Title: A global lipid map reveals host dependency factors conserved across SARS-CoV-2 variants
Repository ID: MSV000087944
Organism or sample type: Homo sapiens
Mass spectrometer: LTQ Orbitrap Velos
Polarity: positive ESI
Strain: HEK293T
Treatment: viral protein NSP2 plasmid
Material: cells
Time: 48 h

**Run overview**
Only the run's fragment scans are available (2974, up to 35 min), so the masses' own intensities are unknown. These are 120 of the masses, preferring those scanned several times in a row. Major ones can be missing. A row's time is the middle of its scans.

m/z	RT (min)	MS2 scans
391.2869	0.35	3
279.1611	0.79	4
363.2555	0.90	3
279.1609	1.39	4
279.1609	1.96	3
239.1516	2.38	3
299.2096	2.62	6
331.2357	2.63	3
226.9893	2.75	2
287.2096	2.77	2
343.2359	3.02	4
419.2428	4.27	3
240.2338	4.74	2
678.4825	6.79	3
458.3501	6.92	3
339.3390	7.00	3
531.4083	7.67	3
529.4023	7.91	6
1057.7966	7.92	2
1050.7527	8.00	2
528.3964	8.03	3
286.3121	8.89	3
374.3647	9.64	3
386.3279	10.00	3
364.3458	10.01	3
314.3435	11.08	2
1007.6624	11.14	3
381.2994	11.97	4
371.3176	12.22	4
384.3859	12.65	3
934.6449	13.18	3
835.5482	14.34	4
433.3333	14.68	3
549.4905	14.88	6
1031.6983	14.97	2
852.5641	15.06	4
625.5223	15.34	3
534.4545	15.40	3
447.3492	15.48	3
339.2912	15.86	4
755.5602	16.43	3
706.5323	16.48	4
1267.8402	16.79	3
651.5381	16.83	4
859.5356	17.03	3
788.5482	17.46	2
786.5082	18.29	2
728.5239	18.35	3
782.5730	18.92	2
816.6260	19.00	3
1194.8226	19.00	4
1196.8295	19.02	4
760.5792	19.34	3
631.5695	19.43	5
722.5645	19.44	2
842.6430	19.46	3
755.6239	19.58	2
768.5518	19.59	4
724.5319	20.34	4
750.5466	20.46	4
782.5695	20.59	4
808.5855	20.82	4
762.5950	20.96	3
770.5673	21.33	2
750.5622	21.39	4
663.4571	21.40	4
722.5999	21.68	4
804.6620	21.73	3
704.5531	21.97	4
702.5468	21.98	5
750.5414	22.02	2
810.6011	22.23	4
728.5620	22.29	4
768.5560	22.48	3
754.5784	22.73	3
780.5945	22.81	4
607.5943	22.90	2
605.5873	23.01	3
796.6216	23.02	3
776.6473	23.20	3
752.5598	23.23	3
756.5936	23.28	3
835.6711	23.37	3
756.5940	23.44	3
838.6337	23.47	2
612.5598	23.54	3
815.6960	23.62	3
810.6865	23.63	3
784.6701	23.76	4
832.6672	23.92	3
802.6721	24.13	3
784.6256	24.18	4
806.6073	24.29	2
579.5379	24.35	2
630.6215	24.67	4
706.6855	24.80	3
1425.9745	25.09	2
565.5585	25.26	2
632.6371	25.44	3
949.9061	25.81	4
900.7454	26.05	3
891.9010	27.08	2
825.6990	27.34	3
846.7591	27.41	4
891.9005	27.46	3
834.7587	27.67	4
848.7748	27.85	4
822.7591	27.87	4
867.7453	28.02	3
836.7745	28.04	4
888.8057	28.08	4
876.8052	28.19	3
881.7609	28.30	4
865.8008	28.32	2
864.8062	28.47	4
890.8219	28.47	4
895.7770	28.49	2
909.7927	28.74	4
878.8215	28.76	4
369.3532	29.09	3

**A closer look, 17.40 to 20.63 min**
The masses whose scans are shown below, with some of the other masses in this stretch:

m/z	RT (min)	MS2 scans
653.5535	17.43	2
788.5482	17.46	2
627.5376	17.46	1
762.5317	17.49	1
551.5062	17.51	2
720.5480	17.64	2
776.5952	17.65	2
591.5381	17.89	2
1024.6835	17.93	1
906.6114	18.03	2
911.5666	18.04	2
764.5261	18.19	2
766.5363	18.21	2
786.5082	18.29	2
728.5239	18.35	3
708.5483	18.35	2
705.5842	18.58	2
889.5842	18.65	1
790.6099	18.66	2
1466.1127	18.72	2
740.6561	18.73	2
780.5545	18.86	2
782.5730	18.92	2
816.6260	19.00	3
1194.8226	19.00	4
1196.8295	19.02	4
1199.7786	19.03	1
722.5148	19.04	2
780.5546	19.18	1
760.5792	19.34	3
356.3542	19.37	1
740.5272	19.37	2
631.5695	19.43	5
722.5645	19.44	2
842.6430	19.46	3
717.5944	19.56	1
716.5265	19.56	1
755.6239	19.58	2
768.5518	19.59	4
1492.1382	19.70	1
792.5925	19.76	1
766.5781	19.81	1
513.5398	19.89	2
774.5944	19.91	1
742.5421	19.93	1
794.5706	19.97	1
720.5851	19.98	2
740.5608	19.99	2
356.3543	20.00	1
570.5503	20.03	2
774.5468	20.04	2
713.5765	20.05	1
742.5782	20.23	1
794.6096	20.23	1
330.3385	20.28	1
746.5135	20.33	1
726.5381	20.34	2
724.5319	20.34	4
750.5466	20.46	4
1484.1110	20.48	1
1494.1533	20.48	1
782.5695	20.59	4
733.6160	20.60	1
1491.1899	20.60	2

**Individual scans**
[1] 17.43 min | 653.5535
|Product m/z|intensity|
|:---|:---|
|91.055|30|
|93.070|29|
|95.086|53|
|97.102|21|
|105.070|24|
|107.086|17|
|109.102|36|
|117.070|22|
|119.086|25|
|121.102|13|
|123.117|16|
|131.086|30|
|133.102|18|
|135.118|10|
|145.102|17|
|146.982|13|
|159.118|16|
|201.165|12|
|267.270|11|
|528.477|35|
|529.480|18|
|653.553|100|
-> Ion formula C43H73O4+; adduct and structure open. Estimated probability 0.98. Class: Glycerolipids.
Annotated peaks:
  91.055 C7H7+
  93.070 C7H9+
  95.086 C7H11+
  97.102 C7H13+
  105.070 C8H9+
  107.086 C8H11+
  109.102 C8H13+
  117.070 C9H9+
  119.086 C9H11+
  121.102 C9H13+
  123.117 C9H15+
  131.086 C10H11+
  133.102 C10H13+
  135.118 C10H15+
  145.102 C11H13+
  159.118 C12H15+
  201.165 C15H21+
  267.270 C18H35O+
  653.553 precursor

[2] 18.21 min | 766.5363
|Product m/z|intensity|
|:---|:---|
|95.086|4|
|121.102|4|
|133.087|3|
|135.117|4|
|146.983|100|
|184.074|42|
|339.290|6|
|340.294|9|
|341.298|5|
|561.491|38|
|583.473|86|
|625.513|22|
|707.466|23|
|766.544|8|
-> Ion formula C41H78NNaO8P+; adduct and structure open. Estimated probability 0.99. Class: Glycerophospholipids.
Annotated peaks:
  121.102 C9H13+
  146.983 C2H5NaO4P+
  339.290 C21H39O3+
  561.491 C36H65O4+
  707.466 C38H69NaO8P+ loss of C3H9N
  766.544 precursor

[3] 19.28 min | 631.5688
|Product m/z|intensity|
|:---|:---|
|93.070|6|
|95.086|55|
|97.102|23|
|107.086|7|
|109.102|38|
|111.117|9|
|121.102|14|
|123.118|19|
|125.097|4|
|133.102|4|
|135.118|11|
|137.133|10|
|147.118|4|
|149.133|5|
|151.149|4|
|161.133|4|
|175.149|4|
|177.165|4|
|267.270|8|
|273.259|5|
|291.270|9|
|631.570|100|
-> Ion formula probably C41H75O4+.
Annotated peaks:
  93.070 C7H9+
  95.086 C7H11+
  97.102 C7H13+
  107.086 C8H11+
  109.102 C8H13+
  111.117 C8H15+
  121.102 C9H13+
  123.118 C9H15+
  125.097 C8H13O+
  133.102 C10H13+
  135.118 C10H15+
  137.133 C10H17+
  147.118 C11H15+
  149.133 C11H17+
  151.149 C11H19+
  161.133 C12H17+
  175.149 C13H19+
  177.165 C13H21+
  267.270 C18H35O+
  273.259 C20H33+
  291.270 C20H35O+
  631.570 precursor

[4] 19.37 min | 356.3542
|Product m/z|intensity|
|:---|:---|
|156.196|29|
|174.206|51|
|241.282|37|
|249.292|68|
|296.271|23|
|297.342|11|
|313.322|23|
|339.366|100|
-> Ion formula C22H46NO2+; adduct and structure open. Some main peaks are unassigned, so the spectrum may be mixed.

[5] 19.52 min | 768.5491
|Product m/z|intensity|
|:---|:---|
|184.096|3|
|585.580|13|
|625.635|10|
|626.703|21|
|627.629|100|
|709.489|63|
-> Ion formula C43H77NO8P+; adduct and structure open. The selected precursor is its M+2 isotope peak.

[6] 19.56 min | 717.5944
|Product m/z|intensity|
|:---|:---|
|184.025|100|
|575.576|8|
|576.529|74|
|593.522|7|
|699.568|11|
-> Ion formula probably C40H82N2O6P+. A better scan would help confirm this.

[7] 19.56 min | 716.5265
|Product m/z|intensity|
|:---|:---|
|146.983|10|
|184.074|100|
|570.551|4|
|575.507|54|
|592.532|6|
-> Ion formula C39H75NO8P+; adduct and structure open. Estimated probability 1.00. Class: Glycerophospholipids.
Annotated peaks:
  184.074 C5H15NO4P+
  570.551 C35H72NO4+
  575.507 C37H67O4+
  592.532 C37H70NO4+

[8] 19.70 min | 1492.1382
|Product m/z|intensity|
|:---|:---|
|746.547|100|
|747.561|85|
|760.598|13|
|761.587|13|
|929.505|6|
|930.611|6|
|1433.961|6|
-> Ion formula probably C82H161N2O16P2+. This ion alone may not settle the call. Some main peaks are unassigned, so the spectrum may be mixed.

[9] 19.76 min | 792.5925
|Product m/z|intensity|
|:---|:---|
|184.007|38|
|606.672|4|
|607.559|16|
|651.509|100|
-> Ion formula probably C46H83NO7P+. A better scan would help confirm this.

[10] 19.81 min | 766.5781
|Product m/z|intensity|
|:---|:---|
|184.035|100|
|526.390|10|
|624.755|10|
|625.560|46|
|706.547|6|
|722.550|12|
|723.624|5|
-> Ion formula probably C44H81NO7P+. A better scan would help confirm this.

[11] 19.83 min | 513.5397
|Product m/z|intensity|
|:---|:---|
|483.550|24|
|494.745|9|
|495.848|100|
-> Likely inorganic or metal-containing ion. A better scan would help confirm this. Estimated probability 0.78.

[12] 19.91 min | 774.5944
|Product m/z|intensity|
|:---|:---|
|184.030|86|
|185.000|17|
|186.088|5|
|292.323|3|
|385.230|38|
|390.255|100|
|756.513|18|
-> Ion formula probably C46H80NO8+. A better scan would help confirm this.

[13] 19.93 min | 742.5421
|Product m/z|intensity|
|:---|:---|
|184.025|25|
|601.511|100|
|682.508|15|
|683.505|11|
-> Ion formula probably C41H77NO8P+.
Annotated peaks:
  184.025 C7H6NO5+
  601.511 C38H67NO4+•
  683.505 C39H72O7P+ loss of C2H5NO

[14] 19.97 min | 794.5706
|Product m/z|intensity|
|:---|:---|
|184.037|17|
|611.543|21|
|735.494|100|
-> Ion formula probably C43H82NNaO8P+.

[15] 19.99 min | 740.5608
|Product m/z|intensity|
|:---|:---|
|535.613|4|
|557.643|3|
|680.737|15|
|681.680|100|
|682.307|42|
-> Ion formula probably C40H80NNaO7P+. A better scan would help confirm this. Some main peaks are unassigned, so the spectrum may be mixed.

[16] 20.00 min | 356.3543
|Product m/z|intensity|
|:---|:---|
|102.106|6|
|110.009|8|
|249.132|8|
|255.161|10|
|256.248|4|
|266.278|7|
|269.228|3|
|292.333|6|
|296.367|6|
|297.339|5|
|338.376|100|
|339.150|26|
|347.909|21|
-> Ion formula probably C22H46NO2+. Some main peaks are unassigned, so the spectrum may be mixed.

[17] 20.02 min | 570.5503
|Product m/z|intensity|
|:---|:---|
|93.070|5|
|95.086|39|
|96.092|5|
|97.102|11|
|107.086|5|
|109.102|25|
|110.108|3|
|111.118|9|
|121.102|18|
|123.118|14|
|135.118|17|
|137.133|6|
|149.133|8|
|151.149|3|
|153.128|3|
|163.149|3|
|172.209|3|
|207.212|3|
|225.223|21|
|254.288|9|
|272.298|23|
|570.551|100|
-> By mass alone: 163.149 C12H19+, 153.128 C10H17O+, 151.149 C11H19+, 149.133 C11H17+, 137.133 C10H17+, 135.118 C10H15+, 123.118 C9H15+, 121.102 C9H13+, 111.118 C8H15+, 109.102 C8H13+, 107.086 C8H11+, 97.102 C7H13+, 95.086 C7H11+, 93.070 C7H9+.

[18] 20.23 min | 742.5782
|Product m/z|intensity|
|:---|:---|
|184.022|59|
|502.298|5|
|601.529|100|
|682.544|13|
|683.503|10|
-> Ion formula probably C42H81NO7P+. A better scan would help confirm this.

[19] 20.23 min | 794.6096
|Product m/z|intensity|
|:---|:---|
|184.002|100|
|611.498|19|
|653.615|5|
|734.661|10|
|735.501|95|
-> Ion formula probably C46H85NO7P+.

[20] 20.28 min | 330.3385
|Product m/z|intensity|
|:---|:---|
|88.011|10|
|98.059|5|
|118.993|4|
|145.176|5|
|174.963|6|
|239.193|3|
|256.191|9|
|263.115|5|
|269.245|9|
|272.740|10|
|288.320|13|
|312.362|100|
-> Ion formula probably C20H44NO2+. Some main peaks are unassigned, so the spectrum may be mixed.

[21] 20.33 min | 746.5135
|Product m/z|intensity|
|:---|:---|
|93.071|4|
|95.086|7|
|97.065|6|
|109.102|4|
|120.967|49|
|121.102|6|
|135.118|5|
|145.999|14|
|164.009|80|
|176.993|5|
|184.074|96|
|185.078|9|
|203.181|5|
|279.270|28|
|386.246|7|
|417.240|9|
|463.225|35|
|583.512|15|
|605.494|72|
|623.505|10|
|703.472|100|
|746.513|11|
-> Ion formula probably C41H74NNaO7P+. Estimated probability 0.71. Class: Glycerophospholipids. A better scan would help confirm this.
Annotated peaks:
  95.086 C7H11+
  97.065 C6H9O+
  109.102 C8H13+
  121.102 C9H13+
  135.118 C10H15+
  145.999 C2H6NNaO3P+
  164.009 C2H8NNaO4P+
  176.993 C3H7NaO5P+
  203.181 C15H23+
  279.270 C19H35O+
  386.246 C18H38NNaO4P+
  417.240 C19H39NaO6P+
  463.225 C23H37NaO6P+
  583.512 C39H67O3+
  703.472 C39H69NaO7P+ loss of C2H5N
  746.513 precursor

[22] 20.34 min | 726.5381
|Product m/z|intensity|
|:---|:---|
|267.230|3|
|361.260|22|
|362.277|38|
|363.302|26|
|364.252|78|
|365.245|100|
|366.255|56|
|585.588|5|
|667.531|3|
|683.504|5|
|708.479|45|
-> Ion formula probably C41H75NO7P+. The selected precursor is its M+2 isotope peak.

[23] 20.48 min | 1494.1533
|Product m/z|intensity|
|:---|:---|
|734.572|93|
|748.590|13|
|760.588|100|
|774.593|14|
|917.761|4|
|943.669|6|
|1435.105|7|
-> Ion formula probably C80H164N2NaO16P2+. This ion alone may not settle the call. Some main peaks are unassigned, so the spectrum may be mixed.

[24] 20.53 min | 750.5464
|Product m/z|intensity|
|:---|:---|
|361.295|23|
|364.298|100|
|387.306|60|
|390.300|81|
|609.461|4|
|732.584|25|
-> Ion formula probably C43H77NO7P+. A better scan would help confirm this. Estimated probability 0.80.
Annotated peaks:
  364.298 C19H43NO3P+
  387.306 C29H39+

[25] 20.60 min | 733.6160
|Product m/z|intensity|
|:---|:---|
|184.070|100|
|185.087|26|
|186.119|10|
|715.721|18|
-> Ion formula probably C41H84N2O6P+. The selected precursor is its M+2 isotope peak.

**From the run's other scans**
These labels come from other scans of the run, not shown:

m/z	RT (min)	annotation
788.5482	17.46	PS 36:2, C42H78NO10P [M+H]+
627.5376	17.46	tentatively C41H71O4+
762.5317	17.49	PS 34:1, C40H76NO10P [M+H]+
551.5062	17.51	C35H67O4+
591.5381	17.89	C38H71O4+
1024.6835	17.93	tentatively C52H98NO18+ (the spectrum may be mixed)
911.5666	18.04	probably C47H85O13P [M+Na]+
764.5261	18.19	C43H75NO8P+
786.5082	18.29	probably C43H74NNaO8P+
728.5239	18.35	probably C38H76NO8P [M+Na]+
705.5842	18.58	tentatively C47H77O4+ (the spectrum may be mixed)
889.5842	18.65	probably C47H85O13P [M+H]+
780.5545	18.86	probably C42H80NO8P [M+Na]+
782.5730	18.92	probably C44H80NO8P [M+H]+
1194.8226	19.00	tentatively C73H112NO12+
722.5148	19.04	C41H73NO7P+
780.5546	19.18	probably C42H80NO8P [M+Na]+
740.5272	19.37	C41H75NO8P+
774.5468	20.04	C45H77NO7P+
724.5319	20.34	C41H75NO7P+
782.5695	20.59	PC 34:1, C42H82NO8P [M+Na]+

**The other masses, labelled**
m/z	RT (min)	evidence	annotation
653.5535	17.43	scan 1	C43H73O4+
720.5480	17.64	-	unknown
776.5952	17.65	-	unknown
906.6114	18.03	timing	probably [M+NH4]+ of the molecule that gives 911.5666 (C47H85O13P)
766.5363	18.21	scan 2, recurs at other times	C41H78NNaO8P+ (perhaps background, or a peak's tail)
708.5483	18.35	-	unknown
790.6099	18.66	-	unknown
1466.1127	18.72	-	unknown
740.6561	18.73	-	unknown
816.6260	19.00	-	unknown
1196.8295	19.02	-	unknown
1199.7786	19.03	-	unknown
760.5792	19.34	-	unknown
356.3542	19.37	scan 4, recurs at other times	probably C22H46NO2+ (the spectrum may be mixed) (perhaps background, or a peak's tail)
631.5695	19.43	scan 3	tentatively C41H75O4+
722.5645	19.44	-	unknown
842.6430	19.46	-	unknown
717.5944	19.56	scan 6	tentatively C40H82N2O6P+
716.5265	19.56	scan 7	C39H75NO8P+
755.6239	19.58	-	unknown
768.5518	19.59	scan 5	perhaps an isotope peak of C43H77NO8P+
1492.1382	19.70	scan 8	tentatively C82H161N2O16P2+ (the spectrum may be mixed)
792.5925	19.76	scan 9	tentatively C46H83NO7P+
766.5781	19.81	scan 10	tentatively C44H81NO7P+
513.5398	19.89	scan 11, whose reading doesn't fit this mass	unknown
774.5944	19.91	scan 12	tentatively C46H80NO8+
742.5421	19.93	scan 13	tentatively C41H77NO8P+
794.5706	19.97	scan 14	tentatively C43H82NNaO8P+
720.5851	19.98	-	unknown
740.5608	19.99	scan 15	tentatively C40H80NNaO7P+ (the spectrum may be mixed)
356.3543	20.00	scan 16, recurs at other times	tentatively C22H46NO2+ (the spectrum may be mixed) (perhaps background, or a peak's tail)
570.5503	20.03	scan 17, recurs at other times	unknown (perhaps background, or a peak's tail)
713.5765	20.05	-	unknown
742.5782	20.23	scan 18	tentatively C42H81NO7P+
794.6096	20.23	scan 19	tentatively C46H85NO7P+
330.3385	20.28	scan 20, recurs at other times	tentatively C20H44NO2+ (the spectrum may be mixed) (perhaps background, or a peak's tail)
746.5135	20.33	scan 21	tentatively C41H74NNaO7P+
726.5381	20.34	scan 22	perhaps an isotope peak of C41H75NO7P+
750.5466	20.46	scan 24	tentatively C43H77NO7P+
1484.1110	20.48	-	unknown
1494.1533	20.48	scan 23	tentatively C80H164N2NaO16P2+ (the spectrum may be mixed)
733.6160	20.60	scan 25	perhaps an isotope peak of C41H84N2O6P+
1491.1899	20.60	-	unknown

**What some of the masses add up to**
- At 18.04 min, 2 masses probably come from one molecule, C47H85O13P: 911.5666 [M+Na]+ and 906.6114 [M+NH4]+.